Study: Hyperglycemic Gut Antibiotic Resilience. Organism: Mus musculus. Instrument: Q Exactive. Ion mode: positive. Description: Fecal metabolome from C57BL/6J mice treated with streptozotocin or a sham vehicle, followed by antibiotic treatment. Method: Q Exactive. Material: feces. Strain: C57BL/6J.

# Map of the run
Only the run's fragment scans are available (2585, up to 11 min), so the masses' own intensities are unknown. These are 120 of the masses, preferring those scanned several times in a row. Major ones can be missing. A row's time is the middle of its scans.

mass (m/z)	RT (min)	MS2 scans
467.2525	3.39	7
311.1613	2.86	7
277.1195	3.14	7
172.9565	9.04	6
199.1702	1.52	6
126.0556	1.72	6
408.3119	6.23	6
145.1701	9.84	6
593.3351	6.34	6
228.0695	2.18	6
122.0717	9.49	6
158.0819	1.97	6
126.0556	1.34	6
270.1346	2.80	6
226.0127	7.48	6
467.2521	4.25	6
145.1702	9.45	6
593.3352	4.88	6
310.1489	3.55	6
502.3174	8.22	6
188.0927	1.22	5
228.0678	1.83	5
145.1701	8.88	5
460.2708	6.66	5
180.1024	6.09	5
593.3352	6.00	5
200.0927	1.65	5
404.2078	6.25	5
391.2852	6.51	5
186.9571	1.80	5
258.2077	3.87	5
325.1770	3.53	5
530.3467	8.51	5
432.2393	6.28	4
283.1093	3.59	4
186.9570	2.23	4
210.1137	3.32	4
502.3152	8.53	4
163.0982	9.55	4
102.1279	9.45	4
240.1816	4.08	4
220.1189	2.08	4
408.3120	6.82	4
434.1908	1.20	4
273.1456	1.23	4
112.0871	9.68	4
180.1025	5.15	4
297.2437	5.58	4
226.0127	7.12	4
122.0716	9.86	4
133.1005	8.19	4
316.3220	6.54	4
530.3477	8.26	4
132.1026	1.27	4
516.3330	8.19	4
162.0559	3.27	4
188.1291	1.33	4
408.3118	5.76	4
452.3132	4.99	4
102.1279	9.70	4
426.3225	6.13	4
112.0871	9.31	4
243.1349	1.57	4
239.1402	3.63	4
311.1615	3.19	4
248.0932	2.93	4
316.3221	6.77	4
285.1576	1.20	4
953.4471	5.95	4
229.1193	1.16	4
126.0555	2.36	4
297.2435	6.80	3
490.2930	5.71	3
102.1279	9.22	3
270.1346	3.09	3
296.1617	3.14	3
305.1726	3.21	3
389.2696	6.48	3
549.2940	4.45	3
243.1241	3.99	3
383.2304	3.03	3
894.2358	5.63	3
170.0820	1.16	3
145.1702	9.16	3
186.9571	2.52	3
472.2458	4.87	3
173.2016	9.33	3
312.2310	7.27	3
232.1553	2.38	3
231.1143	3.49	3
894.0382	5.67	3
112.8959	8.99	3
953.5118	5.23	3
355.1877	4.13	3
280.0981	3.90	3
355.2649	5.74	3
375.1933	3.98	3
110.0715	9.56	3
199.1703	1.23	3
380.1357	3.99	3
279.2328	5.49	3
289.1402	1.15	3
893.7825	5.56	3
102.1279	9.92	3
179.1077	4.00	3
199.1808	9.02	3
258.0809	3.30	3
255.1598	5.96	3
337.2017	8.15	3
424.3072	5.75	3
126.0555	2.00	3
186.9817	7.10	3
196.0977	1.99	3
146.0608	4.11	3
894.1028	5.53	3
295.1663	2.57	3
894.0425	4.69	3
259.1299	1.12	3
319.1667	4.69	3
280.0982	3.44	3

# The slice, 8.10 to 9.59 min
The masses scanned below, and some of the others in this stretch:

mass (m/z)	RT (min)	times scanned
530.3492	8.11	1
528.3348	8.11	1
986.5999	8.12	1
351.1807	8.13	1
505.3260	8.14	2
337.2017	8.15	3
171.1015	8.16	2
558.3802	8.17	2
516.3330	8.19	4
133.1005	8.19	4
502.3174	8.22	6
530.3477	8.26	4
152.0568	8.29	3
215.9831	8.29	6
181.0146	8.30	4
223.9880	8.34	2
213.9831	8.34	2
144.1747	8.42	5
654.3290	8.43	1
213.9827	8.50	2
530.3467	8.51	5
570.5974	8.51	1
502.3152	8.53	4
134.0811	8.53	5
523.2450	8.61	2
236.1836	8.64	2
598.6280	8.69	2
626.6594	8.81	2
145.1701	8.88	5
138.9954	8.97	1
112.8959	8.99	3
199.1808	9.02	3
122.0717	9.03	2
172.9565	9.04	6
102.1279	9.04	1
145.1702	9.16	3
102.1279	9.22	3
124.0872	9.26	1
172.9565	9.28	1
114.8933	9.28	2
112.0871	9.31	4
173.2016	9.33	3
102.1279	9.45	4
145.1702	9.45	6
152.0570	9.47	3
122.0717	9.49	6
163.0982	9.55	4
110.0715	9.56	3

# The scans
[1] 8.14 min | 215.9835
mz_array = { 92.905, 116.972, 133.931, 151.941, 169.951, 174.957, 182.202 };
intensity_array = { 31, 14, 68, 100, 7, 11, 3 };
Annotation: Likely inorganic or metal-containing ion. Estimated probability 0.80.

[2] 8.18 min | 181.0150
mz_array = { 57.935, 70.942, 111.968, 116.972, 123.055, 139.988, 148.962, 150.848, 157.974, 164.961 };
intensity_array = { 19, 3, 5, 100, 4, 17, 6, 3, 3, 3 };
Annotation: Likely inorganic or metal-containing ion. Estimated probability 0.80.

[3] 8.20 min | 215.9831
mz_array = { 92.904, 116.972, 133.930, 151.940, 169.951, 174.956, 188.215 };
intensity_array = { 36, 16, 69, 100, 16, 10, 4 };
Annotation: Likely inorganic or metal-containing ion. Estimated probability 0.80.

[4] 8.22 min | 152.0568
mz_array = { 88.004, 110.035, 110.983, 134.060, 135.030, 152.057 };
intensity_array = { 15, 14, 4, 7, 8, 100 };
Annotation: Ion formula C5H6N5O+; adduct and structure open. This scan alone may not settle the call.

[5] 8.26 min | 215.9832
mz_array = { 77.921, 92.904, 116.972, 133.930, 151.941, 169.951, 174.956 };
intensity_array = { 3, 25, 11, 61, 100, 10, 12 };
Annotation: Likely inorganic or metal-containing ion. Estimated probability 0.80.

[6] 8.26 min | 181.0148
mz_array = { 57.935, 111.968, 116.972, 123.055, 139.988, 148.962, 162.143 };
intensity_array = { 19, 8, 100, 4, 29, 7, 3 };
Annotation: Likely inorganic or metal-containing ion. Estimated probability 0.80.

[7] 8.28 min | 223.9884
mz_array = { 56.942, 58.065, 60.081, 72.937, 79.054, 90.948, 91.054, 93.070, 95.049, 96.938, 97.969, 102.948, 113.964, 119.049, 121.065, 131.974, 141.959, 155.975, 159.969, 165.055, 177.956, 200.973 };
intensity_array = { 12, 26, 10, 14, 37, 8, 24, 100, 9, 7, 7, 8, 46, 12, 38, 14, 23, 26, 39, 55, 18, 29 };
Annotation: Likely inorganic or metal-containing ion. Estimated probability 0.80.

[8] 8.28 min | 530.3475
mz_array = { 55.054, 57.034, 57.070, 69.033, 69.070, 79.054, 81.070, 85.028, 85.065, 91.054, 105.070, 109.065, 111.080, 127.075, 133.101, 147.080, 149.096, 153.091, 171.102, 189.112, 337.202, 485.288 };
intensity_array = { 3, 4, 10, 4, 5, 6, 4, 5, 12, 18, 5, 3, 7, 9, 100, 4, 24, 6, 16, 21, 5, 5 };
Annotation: C31H48NO6+; most likely C31H44O6 as [M+NH4]+. No structure assigned. Estimated probability 0.90. Class: Benzene and substituted derivatives.
Peaks: m/z 485.288 C29H41O6+ (loss of C2H7N); m/z 337.202 C19H29O5+; m/z 189.112 C9H17O4+; m/z 171.102 C9H15O3+; m/z 153.091 C9H13O2+; m/z 149.096 C10H13O+; m/z 147.080 C10H11O+; m/z 133.101 C10H13+; m/z 127.075 C7H11O2+; m/z 111.080 C7H11O+; m/z 105.070 C8H9+; m/z 91.054 C7H7+; m/z 85.065 C5H9O+; m/z 85.028 C4H5O2+; m/z 81.070 C6H9+; m/z 79.054 C6H7+; m/z 69.070 C5H9+; m/z 57.070 C4H9+

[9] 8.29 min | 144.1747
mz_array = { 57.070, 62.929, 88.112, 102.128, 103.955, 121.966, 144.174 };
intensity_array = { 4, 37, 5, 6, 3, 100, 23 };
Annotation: Ion formula probably C9H22N+. Some main peaks are unassigned, so the spectrum may be mixed.

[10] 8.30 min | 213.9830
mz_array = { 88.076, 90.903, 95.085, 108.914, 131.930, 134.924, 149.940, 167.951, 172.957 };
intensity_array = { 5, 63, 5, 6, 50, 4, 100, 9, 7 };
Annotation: Likely inorganic or metal-containing ion. Estimated probability 0.80.

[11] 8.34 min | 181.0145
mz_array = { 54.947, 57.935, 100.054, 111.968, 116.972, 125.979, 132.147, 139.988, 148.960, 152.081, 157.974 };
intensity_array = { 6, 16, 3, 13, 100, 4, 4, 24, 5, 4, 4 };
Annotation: Likely inorganic or metal-containing ion. Estimated probability 0.80.

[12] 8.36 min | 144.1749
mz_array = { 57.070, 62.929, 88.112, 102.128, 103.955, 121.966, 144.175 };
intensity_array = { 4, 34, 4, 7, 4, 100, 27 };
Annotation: Ion formula probably C9H22N+. Some main peaks are unassigned, so the spectrum may be mixed.

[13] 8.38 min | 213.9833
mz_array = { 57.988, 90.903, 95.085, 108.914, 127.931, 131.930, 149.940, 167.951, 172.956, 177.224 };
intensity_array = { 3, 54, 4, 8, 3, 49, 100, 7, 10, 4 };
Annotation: Likely inorganic or metal-containing ion. Estimated probability 0.80.

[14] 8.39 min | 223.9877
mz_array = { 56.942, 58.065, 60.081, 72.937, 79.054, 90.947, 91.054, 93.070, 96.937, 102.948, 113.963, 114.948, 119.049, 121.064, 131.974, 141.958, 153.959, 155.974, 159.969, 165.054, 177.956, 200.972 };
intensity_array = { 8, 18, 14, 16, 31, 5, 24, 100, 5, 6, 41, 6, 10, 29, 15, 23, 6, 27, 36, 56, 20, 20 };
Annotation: Likely inorganic or metal-containing ion. Estimated probability 0.80.

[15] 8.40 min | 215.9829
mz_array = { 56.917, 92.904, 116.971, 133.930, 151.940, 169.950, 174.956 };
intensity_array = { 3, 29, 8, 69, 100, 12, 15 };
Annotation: Likely inorganic or metal-containing ion. Estimated probability 0.80.

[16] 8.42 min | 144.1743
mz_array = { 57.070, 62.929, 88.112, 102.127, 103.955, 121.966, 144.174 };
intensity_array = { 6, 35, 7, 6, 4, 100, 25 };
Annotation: Ion formula probably C9H22N+. Some main peaks are unassigned, so the spectrum may be mixed.

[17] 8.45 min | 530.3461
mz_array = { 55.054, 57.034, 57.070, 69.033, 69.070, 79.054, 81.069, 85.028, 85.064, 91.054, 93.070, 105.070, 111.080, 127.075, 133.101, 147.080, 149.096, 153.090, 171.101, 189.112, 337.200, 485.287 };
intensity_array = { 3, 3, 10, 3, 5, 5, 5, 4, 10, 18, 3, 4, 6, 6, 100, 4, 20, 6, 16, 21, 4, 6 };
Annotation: C31H48NO6+; most likely C31H44O6 as [M+NH4]+. No structure assigned. This scan alone may not settle the call. Estimated probability 0.74.
Peaks: m/z 189.112 C9H17O4+; m/z 171.101 C9H15O3+; m/z 153.090 C9H13O2+; m/z 149.096 C10H13O+; m/z 133.101 C10H13+; m/z 127.075 C7H11O2+; m/z 111.080 C7H11O+; m/z 91.054 C7H7+; m/z 85.064 C5H9O+; m/z 81.069 C6H9+; m/z 79.054 C6H7+; m/z 69.070 C5H9+; m/z 57.070 C4H9+

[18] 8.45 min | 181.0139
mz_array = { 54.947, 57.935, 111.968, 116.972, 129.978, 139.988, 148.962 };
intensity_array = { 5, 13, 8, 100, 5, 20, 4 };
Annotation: Likely inorganic or metal-containing ion. Estimated probability 0.80.

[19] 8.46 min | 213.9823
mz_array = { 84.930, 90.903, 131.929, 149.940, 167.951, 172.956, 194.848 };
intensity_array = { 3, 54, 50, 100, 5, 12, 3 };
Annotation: Likely inorganic or metal-containing ion. Estimated probability 0.80.

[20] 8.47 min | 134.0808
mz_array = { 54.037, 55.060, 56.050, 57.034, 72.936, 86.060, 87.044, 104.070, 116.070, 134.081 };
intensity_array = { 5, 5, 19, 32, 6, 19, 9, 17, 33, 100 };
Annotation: C5H12NO3+; most likely C5H11NO3 as [M+H]+. No structure assigned. This scan alone may not settle the call. Estimated probability 0.77.
Peaks: m/z 134.081 C5H12NO3+ (precursor); m/z 116.070 C5H10NO2+ (loss of H2O); m/z 104.070 C4H10NO2+ (loss of CH2O); m/z 87.044 C4H7O2+ (loss of CH5NO); m/z 86.060 C4H8NO+ (loss of CH4O2); m/z 57.034 C3H5O+ (loss of C2H7NO2); m/z 56.050 C3H6N+ (loss of C2H6O3)
Possible structures for C5H11NO3 [M+H]+ (probability): [4-(hydroxymethyl)-1,3-oxazolidin-4-yl]methanol, OCC1(CO)COCN1, p=0.22; 6-amino-1,3-dioxepan-5-ol, NC1COCOCC1O, p=0.04; none of these, p=0.74

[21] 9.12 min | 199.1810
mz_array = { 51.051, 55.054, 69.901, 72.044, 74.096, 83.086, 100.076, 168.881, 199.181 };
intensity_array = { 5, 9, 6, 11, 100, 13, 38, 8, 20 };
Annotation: C11H23N2O+; most likely C11H22N2O as [M+H]+. No structure assigned. Estimated probability 0.95. Class: Organic carbonic acids and derivatives.
Peaks: m/z 199.181 C11H23N2O+ (precursor); m/z 100.076 C5H10NO+ (loss of C6H13N); m/z 83.086 C6H11+; m/z 74.096 C4H12N+; m/z 72.044 C3H6NO+; m/z 55.054 C4H7+
Possible structures for C11H22N2O [M+H]+ (probability): 3-cyclohexyl-1,1-diethylurea, CCN(CC)C(=O)NC1CCCCC1, p=0.20; none of these, p=0.80

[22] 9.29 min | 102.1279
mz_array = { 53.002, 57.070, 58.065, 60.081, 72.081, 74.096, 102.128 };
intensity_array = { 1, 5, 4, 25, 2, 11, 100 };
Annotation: Ion formula C6H16N+; adduct and structure open. Estimated probability 1.00. Class: Organonitrogen compounds.
Peaks: m/z 102.128 C6H16N+ (precursor); m/z 74.096 C4H12N+ (loss of C2H4); m/z 72.081 C4H10N+ (loss of C2H6); m/z 60.081 C3H10N+ (loss of C3H6); m/z 58.065 C3H8N+ (loss of C3H8); m/z 57.070 C4H9+ (loss of C2H7N)

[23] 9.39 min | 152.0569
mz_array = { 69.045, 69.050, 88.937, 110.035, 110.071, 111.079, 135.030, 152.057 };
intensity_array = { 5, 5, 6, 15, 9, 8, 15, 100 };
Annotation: Ion formula C5H6N5O+; adduct and structure open. Estimated probability 1.00.
Peaks: m/z 152.057 C5H6N5O+ (precursor); m/z 135.030 C5H3N4O+ (loss of NH3); m/z 110.035 C4H4N3O+ (loss of CH2N2); m/z 69.045 C3H5N2+ (loss of C2HN3O)

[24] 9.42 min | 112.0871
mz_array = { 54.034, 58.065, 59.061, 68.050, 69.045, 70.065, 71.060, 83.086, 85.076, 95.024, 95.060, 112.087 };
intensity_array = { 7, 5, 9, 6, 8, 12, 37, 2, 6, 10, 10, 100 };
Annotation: Ion formula C5H10N3+; adduct and structure open. May be an in-source fragment. Estimated probability 1.00.
Peaks: m/z 112.087 C5H10N3+ (precursor); m/z 95.060 C5H7N2+ (loss of NH3); m/z 85.076 C4H9N2+ (loss of HCN); m/z 71.060 C3H7N2+ (loss of C2H3N); m/z 70.065 C4H8N+ (loss of CH2N2); m/z 69.045 C3H5N2+ (loss of C2H5N); m/z 68.050 C4H6N+ (loss of CH4N2); m/z 59.061 C2H7N2+ (loss of C3H3N); m/z 58.065 C3H8N+ (loss of C2H2N2); m/z 54.034 C3H4N+ (loss of C2H6N2)

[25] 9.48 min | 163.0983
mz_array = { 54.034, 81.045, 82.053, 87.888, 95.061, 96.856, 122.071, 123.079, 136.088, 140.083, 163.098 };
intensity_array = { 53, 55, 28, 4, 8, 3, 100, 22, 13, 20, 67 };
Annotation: Ion formula C8H11N4+; adduct and structure open. Estimated probability 1.00.
Peaks: m/z 163.098 C8H11N4+ (precursor); m/z 136.088 C7H10N3+ (loss of HCN); m/z 123.079 C6H9N3+•; m/z 122.071 C6H8N3+ (loss of C2H3N); m/z 95.061 C5H7N2+ (loss of C3H4N2); m/z 81.045 C4H5N2+ (loss of C4H6N2); m/z 54.034 C3H4N+

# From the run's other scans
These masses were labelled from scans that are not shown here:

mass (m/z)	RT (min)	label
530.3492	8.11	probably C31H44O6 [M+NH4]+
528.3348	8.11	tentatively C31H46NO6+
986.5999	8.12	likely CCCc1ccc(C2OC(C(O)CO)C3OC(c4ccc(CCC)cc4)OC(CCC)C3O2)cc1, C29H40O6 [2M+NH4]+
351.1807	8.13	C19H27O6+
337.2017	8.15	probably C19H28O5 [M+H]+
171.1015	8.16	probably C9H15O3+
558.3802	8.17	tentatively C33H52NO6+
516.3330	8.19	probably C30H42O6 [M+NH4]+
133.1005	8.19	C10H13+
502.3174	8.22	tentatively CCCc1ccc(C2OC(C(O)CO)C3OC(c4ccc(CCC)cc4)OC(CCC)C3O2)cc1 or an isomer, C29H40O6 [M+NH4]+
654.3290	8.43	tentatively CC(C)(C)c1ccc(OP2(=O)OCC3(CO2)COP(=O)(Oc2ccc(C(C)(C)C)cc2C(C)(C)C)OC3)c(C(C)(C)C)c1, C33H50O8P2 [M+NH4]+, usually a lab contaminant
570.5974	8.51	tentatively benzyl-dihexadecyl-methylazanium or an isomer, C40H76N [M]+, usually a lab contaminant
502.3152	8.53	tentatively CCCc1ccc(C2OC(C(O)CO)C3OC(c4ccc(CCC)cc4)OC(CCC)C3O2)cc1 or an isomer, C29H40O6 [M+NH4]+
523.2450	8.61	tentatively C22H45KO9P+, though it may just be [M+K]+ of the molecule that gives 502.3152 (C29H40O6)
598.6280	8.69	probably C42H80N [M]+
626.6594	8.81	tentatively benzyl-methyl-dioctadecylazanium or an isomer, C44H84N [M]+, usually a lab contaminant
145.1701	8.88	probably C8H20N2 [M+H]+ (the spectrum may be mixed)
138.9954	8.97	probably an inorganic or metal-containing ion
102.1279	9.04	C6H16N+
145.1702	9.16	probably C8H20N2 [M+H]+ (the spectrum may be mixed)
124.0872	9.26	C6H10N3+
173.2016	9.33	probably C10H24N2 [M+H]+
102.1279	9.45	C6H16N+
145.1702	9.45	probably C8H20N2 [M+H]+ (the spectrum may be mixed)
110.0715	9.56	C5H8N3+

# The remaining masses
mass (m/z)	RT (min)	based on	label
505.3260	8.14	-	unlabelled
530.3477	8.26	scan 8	probably C31H44O6 [M+NH4]+
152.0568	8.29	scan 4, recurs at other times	probably C5H6N5O+ (perhaps background, or a peak's tail)
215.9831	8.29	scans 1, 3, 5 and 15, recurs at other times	probably an inorganic or metal-containing ion (perhaps background, or a peak's tail)
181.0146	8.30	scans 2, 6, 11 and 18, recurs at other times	probably an inorganic or metal-containing ion (perhaps background, or a peak's tail)
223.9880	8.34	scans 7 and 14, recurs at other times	probably an inorganic or metal-containing ion (perhaps background, or a peak's tail)
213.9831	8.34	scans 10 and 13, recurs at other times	probably an inorganic or metal-containing ion (perhaps background, or a peak's tail)
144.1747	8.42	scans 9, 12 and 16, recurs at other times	tentatively C9H22N+ (the spectrum may be mixed) (perhaps background, or a peak's tail)
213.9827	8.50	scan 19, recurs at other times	probably an inorganic or metal-containing ion (perhaps background, or a peak's tail)
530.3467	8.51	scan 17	probably C31H44O6 [M+NH4]+
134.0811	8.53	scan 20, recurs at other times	probably C5H11NO3 [M+H]+ (perhaps background, or a peak's tail)
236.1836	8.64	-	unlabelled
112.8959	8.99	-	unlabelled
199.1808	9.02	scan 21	probably C11H22N2O [M+H]+
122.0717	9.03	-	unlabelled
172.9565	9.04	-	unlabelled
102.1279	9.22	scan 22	C6H16N+
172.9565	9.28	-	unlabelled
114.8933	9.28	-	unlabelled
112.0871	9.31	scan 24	C5H10N3+
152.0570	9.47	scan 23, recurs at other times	C5H6N5O+ (perhaps background, or a peak's tail)
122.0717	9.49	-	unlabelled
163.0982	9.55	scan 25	C8H11N4+